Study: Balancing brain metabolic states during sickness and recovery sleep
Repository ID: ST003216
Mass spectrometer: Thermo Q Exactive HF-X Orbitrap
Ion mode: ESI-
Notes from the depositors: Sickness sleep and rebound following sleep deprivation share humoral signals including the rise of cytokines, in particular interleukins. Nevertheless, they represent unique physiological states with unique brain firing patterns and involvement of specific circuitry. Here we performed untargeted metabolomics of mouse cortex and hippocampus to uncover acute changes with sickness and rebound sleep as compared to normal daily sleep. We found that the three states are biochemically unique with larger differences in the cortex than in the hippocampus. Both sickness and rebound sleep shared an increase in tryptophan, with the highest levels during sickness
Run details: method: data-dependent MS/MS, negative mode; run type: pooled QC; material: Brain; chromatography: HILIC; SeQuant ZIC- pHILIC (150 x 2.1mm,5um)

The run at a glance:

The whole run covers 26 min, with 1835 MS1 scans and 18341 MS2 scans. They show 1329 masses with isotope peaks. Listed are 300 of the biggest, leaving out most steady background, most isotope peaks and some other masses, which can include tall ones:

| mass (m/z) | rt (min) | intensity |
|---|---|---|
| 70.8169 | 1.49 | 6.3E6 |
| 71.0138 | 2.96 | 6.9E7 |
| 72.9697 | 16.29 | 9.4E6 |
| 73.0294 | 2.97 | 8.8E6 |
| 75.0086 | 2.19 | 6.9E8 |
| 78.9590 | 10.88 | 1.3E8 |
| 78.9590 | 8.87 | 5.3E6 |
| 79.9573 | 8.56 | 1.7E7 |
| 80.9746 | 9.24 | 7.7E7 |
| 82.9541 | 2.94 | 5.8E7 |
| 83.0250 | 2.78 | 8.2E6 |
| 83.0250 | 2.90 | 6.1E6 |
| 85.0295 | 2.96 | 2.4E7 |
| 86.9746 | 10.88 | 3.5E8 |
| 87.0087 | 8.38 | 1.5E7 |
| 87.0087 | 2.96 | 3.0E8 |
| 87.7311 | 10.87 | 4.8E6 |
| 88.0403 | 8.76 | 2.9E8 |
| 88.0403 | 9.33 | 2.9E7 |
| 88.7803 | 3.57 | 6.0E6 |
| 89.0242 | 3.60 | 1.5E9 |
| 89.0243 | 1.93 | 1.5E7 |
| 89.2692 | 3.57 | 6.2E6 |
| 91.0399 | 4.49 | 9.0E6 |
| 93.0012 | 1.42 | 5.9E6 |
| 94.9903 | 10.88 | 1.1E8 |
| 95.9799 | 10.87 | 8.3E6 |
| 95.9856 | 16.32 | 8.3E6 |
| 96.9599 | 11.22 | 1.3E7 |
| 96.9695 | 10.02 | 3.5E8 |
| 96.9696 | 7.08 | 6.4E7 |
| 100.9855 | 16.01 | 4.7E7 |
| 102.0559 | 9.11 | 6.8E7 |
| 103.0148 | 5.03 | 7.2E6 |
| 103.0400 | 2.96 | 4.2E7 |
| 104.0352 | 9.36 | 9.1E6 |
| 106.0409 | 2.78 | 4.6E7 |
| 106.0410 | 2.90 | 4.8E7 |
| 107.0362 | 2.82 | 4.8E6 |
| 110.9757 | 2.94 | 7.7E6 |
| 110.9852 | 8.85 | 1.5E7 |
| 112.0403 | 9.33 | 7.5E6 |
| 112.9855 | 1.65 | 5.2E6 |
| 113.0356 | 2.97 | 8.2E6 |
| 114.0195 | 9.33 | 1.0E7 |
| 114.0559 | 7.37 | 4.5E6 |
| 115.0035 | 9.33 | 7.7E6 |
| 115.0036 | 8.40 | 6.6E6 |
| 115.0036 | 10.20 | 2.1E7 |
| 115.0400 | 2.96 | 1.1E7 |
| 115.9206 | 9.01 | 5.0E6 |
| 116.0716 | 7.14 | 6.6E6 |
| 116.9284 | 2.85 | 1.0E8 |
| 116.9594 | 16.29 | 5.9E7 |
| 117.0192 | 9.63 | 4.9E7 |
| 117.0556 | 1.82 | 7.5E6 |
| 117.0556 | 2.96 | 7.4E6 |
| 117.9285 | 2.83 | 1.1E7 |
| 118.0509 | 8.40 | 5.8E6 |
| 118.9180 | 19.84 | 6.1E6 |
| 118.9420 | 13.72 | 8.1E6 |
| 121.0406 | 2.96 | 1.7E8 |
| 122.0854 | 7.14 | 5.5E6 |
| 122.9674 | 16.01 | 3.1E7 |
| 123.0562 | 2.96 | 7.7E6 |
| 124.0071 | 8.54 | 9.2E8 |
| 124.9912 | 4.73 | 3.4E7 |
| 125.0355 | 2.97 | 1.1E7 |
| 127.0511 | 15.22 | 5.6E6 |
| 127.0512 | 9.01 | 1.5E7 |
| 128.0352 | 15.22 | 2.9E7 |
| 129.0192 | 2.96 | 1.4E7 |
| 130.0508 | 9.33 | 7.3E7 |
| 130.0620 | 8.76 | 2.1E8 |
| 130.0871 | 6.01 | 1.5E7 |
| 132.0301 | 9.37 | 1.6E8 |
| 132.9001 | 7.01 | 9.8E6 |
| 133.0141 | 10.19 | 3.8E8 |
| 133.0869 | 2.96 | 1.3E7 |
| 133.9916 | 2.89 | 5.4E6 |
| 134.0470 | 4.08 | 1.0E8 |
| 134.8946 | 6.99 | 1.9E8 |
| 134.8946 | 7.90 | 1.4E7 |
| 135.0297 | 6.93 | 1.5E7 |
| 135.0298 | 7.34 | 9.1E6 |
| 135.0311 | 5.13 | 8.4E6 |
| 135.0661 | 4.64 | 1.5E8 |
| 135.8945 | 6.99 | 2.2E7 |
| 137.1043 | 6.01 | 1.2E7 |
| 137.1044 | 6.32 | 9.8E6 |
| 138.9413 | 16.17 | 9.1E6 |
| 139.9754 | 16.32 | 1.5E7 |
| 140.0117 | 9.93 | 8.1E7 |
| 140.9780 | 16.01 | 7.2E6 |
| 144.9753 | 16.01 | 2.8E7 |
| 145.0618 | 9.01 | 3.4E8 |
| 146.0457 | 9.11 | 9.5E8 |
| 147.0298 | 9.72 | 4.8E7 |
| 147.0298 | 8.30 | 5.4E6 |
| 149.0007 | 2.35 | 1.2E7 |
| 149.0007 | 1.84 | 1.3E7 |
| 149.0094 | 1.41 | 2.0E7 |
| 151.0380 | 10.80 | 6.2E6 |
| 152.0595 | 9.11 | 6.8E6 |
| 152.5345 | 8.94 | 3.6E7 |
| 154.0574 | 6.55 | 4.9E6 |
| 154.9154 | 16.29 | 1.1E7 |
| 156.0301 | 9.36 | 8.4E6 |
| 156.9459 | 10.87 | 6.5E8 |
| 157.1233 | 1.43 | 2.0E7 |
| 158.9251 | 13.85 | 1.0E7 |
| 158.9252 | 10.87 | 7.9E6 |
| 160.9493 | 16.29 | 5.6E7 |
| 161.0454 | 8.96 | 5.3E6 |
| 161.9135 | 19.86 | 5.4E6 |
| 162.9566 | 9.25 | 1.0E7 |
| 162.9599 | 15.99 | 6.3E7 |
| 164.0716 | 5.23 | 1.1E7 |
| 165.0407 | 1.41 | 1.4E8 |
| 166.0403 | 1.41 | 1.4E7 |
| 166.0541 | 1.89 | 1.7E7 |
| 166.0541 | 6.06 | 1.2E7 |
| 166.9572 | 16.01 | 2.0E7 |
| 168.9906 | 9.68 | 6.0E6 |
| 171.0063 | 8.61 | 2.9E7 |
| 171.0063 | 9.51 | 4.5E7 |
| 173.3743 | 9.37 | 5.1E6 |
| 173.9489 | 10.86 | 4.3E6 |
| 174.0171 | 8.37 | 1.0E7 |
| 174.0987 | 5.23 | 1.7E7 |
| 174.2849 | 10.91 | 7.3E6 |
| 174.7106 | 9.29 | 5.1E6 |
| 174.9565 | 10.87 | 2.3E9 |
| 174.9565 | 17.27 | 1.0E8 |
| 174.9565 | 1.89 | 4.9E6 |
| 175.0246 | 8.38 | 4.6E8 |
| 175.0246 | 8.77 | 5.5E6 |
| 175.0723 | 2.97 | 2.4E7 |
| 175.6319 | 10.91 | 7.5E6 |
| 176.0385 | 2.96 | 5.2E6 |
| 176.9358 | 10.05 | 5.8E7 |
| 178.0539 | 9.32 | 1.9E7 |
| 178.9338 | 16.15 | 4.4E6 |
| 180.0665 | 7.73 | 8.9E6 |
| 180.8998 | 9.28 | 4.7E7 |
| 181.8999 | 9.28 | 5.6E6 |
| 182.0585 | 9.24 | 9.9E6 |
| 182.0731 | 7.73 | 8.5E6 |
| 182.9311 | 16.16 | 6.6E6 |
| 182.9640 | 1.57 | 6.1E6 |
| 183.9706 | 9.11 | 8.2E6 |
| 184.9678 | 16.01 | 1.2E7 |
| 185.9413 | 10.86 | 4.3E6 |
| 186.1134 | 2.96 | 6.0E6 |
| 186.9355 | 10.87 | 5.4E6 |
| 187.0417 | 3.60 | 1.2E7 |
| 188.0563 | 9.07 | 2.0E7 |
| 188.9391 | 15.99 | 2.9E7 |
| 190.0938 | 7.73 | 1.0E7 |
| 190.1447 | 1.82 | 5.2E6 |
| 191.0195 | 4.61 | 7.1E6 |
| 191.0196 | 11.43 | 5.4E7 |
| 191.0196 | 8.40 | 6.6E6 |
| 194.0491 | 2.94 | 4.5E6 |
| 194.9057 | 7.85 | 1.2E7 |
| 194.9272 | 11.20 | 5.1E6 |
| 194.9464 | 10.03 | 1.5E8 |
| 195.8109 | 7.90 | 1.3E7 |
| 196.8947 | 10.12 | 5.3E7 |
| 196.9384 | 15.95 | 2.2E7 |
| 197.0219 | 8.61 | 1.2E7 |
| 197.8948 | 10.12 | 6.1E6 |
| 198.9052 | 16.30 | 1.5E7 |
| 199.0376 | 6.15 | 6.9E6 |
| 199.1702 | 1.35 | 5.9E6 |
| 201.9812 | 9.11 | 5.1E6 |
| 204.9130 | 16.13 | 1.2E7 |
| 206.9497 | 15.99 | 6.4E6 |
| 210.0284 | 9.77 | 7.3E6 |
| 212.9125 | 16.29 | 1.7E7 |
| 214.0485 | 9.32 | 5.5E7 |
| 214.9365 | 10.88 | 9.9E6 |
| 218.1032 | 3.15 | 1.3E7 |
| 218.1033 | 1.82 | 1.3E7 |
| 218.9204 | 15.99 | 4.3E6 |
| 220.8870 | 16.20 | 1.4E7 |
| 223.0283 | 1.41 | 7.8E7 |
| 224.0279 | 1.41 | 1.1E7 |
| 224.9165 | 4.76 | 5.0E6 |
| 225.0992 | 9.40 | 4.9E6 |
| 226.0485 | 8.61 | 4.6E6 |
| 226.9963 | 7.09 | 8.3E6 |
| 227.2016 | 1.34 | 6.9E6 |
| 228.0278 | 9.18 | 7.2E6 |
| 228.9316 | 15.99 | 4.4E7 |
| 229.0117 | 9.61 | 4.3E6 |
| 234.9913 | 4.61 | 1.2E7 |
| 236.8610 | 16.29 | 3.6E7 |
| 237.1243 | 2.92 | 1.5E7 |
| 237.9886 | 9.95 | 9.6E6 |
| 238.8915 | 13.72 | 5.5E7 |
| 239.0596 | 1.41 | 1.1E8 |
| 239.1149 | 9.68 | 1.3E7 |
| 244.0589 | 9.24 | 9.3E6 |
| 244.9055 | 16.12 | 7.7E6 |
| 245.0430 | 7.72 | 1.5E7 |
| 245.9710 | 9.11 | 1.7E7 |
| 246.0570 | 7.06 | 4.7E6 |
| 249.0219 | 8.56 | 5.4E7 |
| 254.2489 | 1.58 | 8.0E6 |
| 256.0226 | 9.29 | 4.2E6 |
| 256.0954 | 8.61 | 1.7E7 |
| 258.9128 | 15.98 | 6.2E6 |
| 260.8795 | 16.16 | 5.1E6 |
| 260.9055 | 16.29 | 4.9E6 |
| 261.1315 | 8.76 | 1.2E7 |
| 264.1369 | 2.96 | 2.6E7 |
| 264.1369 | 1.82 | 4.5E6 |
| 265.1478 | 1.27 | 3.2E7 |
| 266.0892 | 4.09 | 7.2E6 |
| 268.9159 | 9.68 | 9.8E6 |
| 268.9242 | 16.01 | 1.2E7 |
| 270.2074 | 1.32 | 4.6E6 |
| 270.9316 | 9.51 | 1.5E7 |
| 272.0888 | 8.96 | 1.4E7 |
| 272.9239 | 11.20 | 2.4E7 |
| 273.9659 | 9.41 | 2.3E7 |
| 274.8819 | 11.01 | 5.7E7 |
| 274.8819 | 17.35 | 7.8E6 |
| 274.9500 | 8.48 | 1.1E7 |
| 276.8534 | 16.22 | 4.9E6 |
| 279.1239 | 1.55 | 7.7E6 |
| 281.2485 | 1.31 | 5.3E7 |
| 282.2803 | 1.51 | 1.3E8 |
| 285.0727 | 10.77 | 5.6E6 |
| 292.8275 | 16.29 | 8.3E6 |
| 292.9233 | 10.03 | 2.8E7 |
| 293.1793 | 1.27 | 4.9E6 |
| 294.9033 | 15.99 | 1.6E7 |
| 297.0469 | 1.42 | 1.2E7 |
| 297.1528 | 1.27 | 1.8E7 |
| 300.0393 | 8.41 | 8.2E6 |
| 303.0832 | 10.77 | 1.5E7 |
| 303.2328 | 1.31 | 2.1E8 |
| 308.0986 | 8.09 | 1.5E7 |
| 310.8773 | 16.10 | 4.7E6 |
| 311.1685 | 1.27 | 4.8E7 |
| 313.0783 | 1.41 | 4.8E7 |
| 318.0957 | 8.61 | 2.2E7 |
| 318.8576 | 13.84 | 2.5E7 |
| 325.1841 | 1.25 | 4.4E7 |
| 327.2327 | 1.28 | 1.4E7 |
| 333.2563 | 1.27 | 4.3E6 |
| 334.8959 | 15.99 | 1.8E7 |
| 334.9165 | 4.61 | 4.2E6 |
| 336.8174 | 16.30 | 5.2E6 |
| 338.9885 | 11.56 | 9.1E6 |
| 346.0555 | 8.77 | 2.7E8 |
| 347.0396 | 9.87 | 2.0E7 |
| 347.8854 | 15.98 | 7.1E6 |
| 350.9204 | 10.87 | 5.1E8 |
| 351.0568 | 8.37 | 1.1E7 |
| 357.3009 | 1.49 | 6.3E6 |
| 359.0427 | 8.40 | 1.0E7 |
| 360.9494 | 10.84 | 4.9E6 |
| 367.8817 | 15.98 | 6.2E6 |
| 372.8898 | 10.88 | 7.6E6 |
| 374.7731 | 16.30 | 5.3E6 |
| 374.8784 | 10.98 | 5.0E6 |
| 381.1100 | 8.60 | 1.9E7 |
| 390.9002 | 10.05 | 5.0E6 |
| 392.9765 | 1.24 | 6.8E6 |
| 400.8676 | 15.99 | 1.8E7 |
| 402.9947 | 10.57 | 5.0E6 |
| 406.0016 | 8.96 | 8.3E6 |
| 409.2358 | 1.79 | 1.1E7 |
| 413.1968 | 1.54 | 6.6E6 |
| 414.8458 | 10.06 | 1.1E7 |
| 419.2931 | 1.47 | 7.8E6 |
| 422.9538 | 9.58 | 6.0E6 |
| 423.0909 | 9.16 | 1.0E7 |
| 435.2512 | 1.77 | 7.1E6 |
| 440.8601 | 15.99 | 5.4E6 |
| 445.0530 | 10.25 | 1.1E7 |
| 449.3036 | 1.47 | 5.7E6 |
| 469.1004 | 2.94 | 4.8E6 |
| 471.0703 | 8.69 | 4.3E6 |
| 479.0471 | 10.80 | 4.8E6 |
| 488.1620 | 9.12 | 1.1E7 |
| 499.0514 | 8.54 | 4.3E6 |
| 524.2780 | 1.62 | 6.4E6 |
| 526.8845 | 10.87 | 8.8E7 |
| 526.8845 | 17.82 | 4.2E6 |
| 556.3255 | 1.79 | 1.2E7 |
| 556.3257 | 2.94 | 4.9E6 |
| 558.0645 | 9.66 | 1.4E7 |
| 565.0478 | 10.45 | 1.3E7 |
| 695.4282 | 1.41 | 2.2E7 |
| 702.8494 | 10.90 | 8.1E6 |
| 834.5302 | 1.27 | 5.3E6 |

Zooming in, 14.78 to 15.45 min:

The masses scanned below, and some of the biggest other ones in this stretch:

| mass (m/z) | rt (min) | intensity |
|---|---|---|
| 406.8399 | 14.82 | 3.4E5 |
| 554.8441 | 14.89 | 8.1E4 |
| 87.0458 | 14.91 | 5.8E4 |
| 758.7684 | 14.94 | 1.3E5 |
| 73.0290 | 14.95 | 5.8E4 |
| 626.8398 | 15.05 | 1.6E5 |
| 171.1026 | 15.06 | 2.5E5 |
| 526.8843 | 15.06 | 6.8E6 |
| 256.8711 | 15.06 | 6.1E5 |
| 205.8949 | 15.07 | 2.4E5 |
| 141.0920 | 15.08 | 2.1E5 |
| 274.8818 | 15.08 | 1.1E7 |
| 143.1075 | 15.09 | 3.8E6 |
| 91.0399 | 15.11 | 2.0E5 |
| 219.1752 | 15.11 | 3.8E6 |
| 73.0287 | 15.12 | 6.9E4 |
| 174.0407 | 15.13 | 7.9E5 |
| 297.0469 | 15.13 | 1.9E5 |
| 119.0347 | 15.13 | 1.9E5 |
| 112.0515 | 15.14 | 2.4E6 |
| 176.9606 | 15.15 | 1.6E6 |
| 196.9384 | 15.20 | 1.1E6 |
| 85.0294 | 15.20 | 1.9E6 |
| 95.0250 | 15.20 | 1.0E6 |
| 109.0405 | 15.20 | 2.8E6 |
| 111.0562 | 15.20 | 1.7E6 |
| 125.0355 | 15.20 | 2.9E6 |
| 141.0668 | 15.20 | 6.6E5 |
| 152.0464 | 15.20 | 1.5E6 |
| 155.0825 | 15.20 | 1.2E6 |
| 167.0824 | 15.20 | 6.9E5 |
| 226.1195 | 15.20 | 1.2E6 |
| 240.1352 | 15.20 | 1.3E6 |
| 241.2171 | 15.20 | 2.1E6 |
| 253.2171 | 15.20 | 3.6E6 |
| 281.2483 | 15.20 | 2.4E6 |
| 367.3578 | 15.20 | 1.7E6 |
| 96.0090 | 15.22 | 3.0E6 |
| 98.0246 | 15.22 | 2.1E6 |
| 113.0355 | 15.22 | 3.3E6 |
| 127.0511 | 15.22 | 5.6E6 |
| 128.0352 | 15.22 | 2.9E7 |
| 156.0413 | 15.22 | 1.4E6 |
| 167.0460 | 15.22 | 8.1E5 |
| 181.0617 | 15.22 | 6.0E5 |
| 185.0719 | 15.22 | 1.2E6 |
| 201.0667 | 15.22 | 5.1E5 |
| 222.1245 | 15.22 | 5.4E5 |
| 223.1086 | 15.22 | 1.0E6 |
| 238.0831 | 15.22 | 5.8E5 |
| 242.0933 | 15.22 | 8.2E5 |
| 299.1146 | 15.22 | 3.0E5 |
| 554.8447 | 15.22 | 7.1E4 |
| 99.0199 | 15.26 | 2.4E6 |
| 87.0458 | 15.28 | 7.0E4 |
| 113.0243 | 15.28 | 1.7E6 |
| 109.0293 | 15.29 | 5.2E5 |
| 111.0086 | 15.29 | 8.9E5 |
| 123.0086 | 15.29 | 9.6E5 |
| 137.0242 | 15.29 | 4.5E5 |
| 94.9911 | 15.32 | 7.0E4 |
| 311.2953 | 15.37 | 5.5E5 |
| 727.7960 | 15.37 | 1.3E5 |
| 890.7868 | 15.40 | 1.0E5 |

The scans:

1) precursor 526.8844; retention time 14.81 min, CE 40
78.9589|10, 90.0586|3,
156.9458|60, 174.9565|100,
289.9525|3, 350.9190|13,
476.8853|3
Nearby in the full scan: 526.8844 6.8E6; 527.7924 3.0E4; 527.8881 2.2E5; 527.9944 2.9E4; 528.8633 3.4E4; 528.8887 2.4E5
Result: Likely inorganic or metal-containing ion. (p = 0.80)

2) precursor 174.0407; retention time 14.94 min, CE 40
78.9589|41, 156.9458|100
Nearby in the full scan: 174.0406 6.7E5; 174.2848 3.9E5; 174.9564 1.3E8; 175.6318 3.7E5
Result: Best ion formula, uncertain: C6H8NO5-. Much of the strong signal is not assigned to this ion.

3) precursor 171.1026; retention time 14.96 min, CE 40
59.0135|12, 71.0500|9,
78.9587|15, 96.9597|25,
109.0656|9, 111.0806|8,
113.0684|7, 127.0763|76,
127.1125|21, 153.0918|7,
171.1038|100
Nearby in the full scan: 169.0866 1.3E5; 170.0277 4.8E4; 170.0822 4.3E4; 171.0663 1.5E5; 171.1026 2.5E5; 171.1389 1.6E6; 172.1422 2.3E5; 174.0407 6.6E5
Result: The ion is C9H15O3-. (p = 0.99).
Assigned peaks:
  m/z 59.0135 C2H3O2-
  m/z 71.0500 C4H7O-
  m/z 109.0656 C7H9O-
  m/z 111.0806 C7H11O-
  m/z 127.0763 C7H11O2-
  m/z 127.1125 C8H15O-
  m/z 153.0918 C9H13O2-
  m/z 171.1038 precursor

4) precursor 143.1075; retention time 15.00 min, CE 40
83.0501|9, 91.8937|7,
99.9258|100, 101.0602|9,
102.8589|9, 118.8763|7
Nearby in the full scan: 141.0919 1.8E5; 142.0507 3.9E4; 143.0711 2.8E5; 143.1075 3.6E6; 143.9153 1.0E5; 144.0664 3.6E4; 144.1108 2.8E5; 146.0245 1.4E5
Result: C8H15O2-; most likely C8H16O2 as [M-H]-. No structure assigned. Much of the strong signal is not assigned to this ion.

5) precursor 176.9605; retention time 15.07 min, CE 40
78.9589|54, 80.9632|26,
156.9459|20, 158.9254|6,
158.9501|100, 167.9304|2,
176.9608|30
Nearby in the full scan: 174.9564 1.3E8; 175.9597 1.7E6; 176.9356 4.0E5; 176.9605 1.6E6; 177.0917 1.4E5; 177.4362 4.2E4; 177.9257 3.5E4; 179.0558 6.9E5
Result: Likely inorganic or metal-containing ion. (p = 0.80)

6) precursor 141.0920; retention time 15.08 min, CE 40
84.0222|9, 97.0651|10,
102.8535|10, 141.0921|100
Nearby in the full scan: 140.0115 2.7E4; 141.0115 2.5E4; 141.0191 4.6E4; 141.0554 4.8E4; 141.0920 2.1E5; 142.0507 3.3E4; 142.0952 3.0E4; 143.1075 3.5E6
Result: C8H13O2-; most likely C8H14O2 as [M-H]-. No structure assigned. (p = 0.85).
Assigned peaks:
  m/z 97.0651 C6H9O-
  m/z 141.0921 precursor

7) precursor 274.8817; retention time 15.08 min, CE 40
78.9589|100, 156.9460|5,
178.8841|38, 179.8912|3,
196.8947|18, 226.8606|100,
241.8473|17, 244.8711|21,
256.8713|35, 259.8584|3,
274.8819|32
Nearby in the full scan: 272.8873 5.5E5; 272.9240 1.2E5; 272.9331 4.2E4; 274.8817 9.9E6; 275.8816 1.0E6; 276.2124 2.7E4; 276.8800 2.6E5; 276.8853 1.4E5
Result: Likely inorganic or metal-containing ion. (p = 0.80)

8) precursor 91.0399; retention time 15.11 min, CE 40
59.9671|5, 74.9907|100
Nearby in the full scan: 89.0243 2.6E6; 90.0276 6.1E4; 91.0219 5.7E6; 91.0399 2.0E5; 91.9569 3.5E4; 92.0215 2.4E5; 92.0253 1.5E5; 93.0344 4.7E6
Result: Best ion formula, uncertain: C3H7O3-. This ion alone may not settle the call. Much of the strong signal is not assigned to this ion. The spectrum may be mixed.

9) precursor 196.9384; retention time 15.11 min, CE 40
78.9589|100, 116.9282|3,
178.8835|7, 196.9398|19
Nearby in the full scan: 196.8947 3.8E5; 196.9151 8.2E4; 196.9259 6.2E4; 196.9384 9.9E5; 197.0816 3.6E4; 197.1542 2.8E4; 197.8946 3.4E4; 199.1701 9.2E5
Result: Likely Medronic acid, O=P(O)(O)CP(=O)(O)O (CH6O6P2, [M+Na-2H]-). (p = 0.75). Class: Organic phosphonic acids and derivatives. This ion alone may not settle the call.
Assigned peaks:
  m/z 78.9589 O3P- metaphosphate
  m/z 196.9398 precursor

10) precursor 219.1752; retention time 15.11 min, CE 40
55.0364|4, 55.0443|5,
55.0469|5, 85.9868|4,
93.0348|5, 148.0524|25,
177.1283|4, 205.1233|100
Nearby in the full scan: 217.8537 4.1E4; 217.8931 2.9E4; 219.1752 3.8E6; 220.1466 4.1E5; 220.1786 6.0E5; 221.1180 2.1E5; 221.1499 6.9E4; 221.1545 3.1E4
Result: Best ion formula, uncertain: C15H23O-. Much of the strong signal is not assigned to this ion.

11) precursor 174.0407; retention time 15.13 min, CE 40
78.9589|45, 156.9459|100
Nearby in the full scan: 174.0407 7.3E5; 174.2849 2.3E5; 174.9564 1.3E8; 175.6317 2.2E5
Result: Best ion formula, uncertain: C6H8NO5-. Much of the strong signal is not assigned to this ion.

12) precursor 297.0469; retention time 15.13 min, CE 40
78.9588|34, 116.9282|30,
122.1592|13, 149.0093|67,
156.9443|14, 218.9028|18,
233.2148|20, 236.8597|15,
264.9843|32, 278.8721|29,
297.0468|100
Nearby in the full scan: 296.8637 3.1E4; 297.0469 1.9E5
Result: Best ion formula, uncertain: C12H14N2O3PS-. Much of the strong signal is not assigned to this ion.

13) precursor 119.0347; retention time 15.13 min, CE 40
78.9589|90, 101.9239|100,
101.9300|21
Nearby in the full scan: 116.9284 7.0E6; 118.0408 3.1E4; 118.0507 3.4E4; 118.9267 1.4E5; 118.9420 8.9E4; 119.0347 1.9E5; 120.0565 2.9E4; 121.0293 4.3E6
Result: Best ion formula, uncertain: C4H7O4-. The spectrum may be mixed.

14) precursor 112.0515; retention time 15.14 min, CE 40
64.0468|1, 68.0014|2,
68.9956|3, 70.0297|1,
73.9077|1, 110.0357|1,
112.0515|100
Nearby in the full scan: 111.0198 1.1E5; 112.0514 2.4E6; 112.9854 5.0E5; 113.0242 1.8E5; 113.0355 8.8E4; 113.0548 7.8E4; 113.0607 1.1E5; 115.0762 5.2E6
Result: The ion is C4H6N3O-.

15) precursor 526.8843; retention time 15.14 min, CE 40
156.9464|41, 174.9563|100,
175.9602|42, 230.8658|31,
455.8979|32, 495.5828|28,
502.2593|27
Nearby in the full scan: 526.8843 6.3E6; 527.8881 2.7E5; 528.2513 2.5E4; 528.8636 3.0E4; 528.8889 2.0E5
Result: Likely inorganic or metal-containing ion. (p = 0.65)

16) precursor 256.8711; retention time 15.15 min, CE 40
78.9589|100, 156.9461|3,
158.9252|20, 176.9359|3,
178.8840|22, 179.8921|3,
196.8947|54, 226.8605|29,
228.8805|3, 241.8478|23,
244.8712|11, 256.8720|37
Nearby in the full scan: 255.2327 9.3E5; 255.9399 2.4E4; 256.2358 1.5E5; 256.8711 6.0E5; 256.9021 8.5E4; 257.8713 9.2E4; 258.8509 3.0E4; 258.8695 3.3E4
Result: Likely inorganic or metal-containing ion. (p = 0.80)

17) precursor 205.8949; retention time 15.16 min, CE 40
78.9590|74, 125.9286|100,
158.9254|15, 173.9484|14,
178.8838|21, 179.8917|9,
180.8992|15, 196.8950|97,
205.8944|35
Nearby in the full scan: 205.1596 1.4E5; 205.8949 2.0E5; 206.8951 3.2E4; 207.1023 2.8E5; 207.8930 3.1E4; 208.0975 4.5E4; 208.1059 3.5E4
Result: Likely inorganic or metal-containing ion. (p = 0.80)

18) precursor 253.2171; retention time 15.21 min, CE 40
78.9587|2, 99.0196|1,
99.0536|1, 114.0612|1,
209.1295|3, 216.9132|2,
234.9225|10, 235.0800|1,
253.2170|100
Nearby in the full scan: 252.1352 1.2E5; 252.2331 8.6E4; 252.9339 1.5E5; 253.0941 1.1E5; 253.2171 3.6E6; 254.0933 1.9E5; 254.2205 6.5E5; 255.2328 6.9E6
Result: Best ion formula, uncertain: C16H29O2-.

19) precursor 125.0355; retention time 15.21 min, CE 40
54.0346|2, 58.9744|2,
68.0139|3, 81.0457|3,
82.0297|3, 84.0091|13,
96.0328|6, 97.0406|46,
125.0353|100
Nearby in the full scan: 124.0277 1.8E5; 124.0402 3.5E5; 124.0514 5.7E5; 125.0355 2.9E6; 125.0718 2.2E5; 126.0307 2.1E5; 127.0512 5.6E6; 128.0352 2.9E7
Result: The ion is C5H5N2O2-. (p = 0.99).
Assigned peaks:
  m/z 54.0346 C3H4N-
  m/z 68.0139 C3H2NO-
  m/z 81.0457 C4H5N2-
  m/z 82.0297 C4H4NO-
  m/z 84.0091 C3H2NO2-
  m/z 96.0328 C4H4N2O-•
  m/z 97.0406 C4H5N2O-
  m/z 125.0353 precursor

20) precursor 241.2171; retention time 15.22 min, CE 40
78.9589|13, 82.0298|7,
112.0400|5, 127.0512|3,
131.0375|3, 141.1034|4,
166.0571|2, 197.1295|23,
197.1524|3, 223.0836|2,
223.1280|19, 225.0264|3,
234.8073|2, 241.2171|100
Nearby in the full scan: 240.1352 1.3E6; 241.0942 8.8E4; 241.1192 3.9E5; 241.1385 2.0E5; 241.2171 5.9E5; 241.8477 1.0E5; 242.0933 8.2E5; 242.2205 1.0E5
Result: Best ion formula, uncertain: C15H29O2-. The spectrum may be mixed.

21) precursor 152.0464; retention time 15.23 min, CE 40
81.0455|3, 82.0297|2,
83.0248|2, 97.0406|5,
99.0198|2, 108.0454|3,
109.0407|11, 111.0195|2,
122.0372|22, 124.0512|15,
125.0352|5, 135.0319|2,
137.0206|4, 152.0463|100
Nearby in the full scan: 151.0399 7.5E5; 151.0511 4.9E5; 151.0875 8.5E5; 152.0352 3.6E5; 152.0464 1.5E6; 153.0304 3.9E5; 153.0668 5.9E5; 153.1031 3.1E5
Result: C6H6N3O2-; most likely C6H7N3O2 as [M-H]-. No structure assigned. (p = 0.72).
Possible structures for C6H7N3O2 [M-H]- (probability):
  1,2,3,4-tetrahydropyrrolo[3,4-b]pyrazine-5,7-dione, O=C1NC(=O)C2=C1NCCN2 0.14
  N-methyl-N-(2-oxo-1H-pyrimidin-5-yl)formamide, CN(C=O)c1cnc(=O)[nH]c1 0.04
  N-[2-(hydroxymethyl)pyrimidin-5-yl]formamide, O=CNc1cnc(CO)nc1 0.03
  something else 0.79
Assigned peaks:
  m/z 81.0455 C4H5N2-
  m/z 82.0297 C4H4NO-
  m/z 83.0248 C3H3N2O-
  m/z 97.0406 C4H5N2O-
  m/z 99.0198 C3H3N2O2-
  m/z 109.0407 C5H5N2O-
  m/z 111.0195 C4H3N2O2-
  m/z 124.0512 C5H6N3O-
  m/z 125.0352 C5H5N2O2-
  m/z 152.0463 precursor

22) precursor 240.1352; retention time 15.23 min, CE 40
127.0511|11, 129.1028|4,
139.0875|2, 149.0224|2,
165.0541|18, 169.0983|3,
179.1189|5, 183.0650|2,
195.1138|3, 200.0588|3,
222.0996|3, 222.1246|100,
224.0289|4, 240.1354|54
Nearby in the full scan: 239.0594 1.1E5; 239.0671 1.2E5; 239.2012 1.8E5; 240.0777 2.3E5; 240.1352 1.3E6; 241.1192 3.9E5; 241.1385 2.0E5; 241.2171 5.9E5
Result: C11H18N3O3-; most likely C11H19N3O3 as [M-H]-. No structure assigned. (p = 0.94). Class: Carboxylic acids and derivatives.
Possible structures for C11H19N3O3 [M-H]- (probability):
  CC(C)CC1NC(=O)C(CCC(N)=O)NC1=O 0.16
  3-(5-butan-2-yl-3,6-dioxopiperazin-2-yl)propanamide, CCC(C)C1NC(=O)C(CCC(N)=O)NC1=O (in silico) 0.03
  something else 0.81
Assigned peaks:
  m/z 127.0511 C5H7N2O2-
  m/z 165.0541 C7H7N3O2-•
  m/z 179.1189 C10H15N2O-
  m/z 222.1246 C11H16N3O2-
  m/z 240.1354 precursor

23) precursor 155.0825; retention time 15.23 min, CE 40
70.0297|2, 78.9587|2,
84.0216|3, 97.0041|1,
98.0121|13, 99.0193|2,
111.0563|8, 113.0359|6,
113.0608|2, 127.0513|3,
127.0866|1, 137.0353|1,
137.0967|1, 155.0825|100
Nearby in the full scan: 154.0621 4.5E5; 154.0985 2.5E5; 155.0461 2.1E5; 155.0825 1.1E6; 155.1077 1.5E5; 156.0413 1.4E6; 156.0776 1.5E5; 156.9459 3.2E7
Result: C7H11N2O2-; most likely C7H12N2O2 as [M-H]-. No structure assigned. (p = 0.97).
Possible structures for C7H12N2O2 [M-H]- (probability):
  5-isobutylhydantoin, CC(C)CC1NC(=O)NC1=O 0.20
  5-butylimidazolidine-2,4-dione, CCCCC1NC(=O)NC1=O 0.07
  5-butan-2-ylimidazolidine-2,4-dione, CCC(C)C1NC(=O)NC1=O 0.05
  something else 0.68
Assigned peaks:
  m/z 70.0297 C3H4NO-
  m/z 97.0041 C3HN2O2-
  m/z 98.0121 C3H2N2O2-•
  m/z 99.0193 C3H3N2O2-
  m/z 111.0563 C5H7N2O-
  m/z 113.0359 C4H5N2O2-
  m/z 113.0608 C6H9O2-
  m/z 127.0513 C5H7N2O2-
  m/z 127.0866 C6H11N2O-
  m/z 155.0825 precursor

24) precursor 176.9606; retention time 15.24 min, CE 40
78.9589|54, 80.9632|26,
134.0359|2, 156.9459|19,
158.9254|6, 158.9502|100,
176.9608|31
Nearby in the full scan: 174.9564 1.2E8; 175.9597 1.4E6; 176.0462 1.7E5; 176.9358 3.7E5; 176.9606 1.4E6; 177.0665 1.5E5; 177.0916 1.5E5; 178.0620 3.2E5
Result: Likely inorganic or metal-containing ion. (p = 0.80)

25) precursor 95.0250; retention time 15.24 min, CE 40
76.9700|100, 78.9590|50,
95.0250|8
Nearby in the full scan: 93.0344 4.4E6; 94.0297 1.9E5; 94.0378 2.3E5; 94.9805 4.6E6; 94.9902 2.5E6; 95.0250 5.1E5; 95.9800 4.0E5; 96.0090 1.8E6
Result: Best ion formula, uncertain: C4H3N2O-. Much of the strong signal is not assigned to this ion. The spectrum may be mixed.

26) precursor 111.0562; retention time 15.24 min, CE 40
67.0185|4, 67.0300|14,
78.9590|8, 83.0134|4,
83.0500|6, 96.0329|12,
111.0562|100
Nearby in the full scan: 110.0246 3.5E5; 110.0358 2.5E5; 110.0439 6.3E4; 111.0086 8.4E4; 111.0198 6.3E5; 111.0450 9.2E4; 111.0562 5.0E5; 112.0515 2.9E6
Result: C5H7N2O-; most likely C5H8N2O as [M-H]-. No structure assigned. (p = 0.91).
Assigned peaks:
  m/z 67.0185 C4H3O-
  m/z 67.0300 C3H3N2-
  m/z 96.0329 C4H4N2O-•
  m/z 111.0562 precursor

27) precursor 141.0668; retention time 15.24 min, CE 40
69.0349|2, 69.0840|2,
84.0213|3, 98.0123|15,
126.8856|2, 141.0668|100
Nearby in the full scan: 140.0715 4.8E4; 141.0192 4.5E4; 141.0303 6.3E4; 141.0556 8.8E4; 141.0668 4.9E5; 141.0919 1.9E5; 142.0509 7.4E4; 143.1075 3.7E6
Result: C6H9N2O2-; most likely C6H10N2O2 as [M-H]-. No structure assigned. (p = 0.91).
Assigned peaks:
  m/z 69.0349 C4H5O-
  m/z 98.0123 C3H2N2O2-•
  m/z 141.0668 precursor

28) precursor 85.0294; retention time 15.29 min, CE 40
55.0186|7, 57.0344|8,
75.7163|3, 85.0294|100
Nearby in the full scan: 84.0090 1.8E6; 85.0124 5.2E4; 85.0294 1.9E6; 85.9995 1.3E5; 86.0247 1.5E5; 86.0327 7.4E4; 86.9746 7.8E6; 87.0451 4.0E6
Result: [M-H]- of C4H6O2; best candidate, uncertain: Methacrylic acid, C=C(C)C(=O)O. (p = 0.53).
Possible structures for C4H6O2 [M-H]- (probability):
  Methacrylic acid, C=C(C)C(=O)O 0.53
  Crotonic acid, CC=CC(=O)O 0.14
  something else 0.33
Assigned peaks:
  m/z 55.0186 C3H3O-
  m/z 57.0344 C3H5O-
  m/z 85.0294 precursor

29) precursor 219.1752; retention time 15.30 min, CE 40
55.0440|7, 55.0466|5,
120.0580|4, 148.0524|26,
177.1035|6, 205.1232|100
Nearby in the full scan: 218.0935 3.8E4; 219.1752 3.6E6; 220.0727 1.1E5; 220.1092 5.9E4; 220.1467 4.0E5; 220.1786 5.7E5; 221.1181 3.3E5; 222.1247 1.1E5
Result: Best ion formula, uncertain: C15H23O-. Much of the strong signal is not assigned to this ion.

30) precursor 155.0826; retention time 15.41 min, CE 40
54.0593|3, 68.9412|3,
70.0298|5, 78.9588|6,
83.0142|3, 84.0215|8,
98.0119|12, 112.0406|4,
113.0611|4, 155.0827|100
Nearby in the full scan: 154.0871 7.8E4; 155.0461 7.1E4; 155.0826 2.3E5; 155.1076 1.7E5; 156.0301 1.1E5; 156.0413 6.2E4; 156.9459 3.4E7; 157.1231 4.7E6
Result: Best ion formula, uncertain: C7H11N2O2-. (p = 0.73) The spectrum may be mixed.
Assigned peaks:
  m/z 70.0298 C3H4NO-
  m/z 83.0142 C4H3O2-
  m/z 98.0119 C3H2N2O2-•
  m/z 112.0406 C5H6NO2-
  m/z 113.0611 C6H9O2-
  m/z 155.0827 precursor

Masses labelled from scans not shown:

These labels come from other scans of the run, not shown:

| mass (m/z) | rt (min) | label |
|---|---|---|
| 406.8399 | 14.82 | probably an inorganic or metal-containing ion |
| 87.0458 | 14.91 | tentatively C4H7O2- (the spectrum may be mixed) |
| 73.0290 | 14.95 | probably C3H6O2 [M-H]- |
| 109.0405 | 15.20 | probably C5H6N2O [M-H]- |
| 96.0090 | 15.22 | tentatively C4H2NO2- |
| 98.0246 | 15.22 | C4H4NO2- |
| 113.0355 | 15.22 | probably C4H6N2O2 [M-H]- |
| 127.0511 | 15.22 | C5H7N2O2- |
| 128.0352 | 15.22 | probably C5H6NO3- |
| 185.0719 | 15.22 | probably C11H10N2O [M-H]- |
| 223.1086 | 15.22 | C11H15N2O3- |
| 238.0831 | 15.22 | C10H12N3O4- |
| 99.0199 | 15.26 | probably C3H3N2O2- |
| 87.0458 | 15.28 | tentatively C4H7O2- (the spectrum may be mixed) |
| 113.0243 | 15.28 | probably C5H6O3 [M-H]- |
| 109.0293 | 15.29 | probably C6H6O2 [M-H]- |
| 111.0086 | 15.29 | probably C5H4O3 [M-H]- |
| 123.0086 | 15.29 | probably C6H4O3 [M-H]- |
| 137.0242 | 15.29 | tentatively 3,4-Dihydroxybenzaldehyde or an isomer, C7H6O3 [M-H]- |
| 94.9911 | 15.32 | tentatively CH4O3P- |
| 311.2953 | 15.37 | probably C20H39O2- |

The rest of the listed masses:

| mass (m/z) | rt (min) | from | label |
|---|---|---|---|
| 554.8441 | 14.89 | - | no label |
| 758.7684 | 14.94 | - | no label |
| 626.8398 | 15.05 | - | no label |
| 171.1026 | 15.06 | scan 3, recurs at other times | C9H15O3- (perhaps background, or a peak's tail) |
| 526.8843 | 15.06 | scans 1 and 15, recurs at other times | probably an inorganic or metal-containing ion (perhaps background, or a peak's tail) |
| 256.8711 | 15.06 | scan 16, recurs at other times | probably an inorganic or metal-containing ion (perhaps background, or a peak's tail) |
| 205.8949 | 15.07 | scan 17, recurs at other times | probably an inorganic or metal-containing ion (perhaps background, or a peak's tail) |
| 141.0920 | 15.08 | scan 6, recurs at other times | probably C8H14O2 [M-H]- (perhaps background, or a peak's tail) |
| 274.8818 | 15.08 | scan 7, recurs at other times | probably an inorganic or metal-containing ion (perhaps background, or a peak's tail) |
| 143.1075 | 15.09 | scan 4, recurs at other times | probably C8H16O2 [M-H]- (the spectrum may be mixed) (perhaps background, or a peak's tail) |
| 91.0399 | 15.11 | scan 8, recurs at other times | tentatively C3H7O3- (the spectrum may be mixed) (perhaps background, or a peak's tail) |
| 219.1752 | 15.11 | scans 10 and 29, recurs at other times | tentatively C15H23O- (the spectrum may be mixed) (perhaps background, or a peak's tail) |
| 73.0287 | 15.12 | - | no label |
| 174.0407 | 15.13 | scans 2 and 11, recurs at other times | tentatively C6H8NO5- (the spectrum may be mixed) (perhaps background, or a peak's tail) |
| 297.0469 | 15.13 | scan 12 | tentatively C12H14N2O3PS- (the spectrum may be mixed) |
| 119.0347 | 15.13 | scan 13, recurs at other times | tentatively C4H7O4- (the spectrum may be mixed) (perhaps background, or a peak's tail) |
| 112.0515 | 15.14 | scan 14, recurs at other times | probably C4H6N3O- (perhaps background, or a peak's tail) |
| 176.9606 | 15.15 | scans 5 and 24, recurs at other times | probably an inorganic or metal-containing ion (perhaps background, or a peak's tail) |
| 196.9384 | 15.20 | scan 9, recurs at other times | likely Medronic acid, CH6O6P2 [M+Na-2H]- (perhaps background, or a peak's tail) |
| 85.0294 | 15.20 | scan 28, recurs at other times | tentatively Methacrylic acid, C4H6O2 [M-H]-, usually a lab contaminant (perhaps background, or a peak's tail) |
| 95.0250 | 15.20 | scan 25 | tentatively C4H3N2O- (the spectrum may be mixed) |
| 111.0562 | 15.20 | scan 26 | probably C5H8N2O [M-H]- |
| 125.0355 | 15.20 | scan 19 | C5H5N2O2- |
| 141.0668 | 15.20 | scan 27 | probably C6H10N2O2 [M-H]- |
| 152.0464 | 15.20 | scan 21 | probably C6H7N3O2 [M-H]- |
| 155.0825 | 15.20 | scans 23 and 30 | probably C7H12N2O2 [M-H]- |
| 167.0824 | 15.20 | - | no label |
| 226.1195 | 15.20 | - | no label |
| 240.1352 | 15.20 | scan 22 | probably C11H19N3O3 [M-H]- |
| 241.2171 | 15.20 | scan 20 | tentatively C15H29O2- (the spectrum may be mixed) |
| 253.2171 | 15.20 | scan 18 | tentatively C16H29O2- |
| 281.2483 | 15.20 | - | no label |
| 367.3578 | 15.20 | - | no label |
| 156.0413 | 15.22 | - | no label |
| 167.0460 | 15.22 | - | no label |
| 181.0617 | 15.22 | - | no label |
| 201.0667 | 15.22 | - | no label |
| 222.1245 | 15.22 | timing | probably [M-H-H2O]- of the molecule that gives 240.1352 (C11H19N3O3) |
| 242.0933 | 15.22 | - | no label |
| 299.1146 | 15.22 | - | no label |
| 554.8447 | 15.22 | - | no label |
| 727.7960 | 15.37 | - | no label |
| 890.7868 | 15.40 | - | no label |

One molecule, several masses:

- At 15.20 min, 2 masses probably come from one molecule, C11H19N3O3: 240.1352 [M-H]- and 222.1245 [M-H-H2O]-.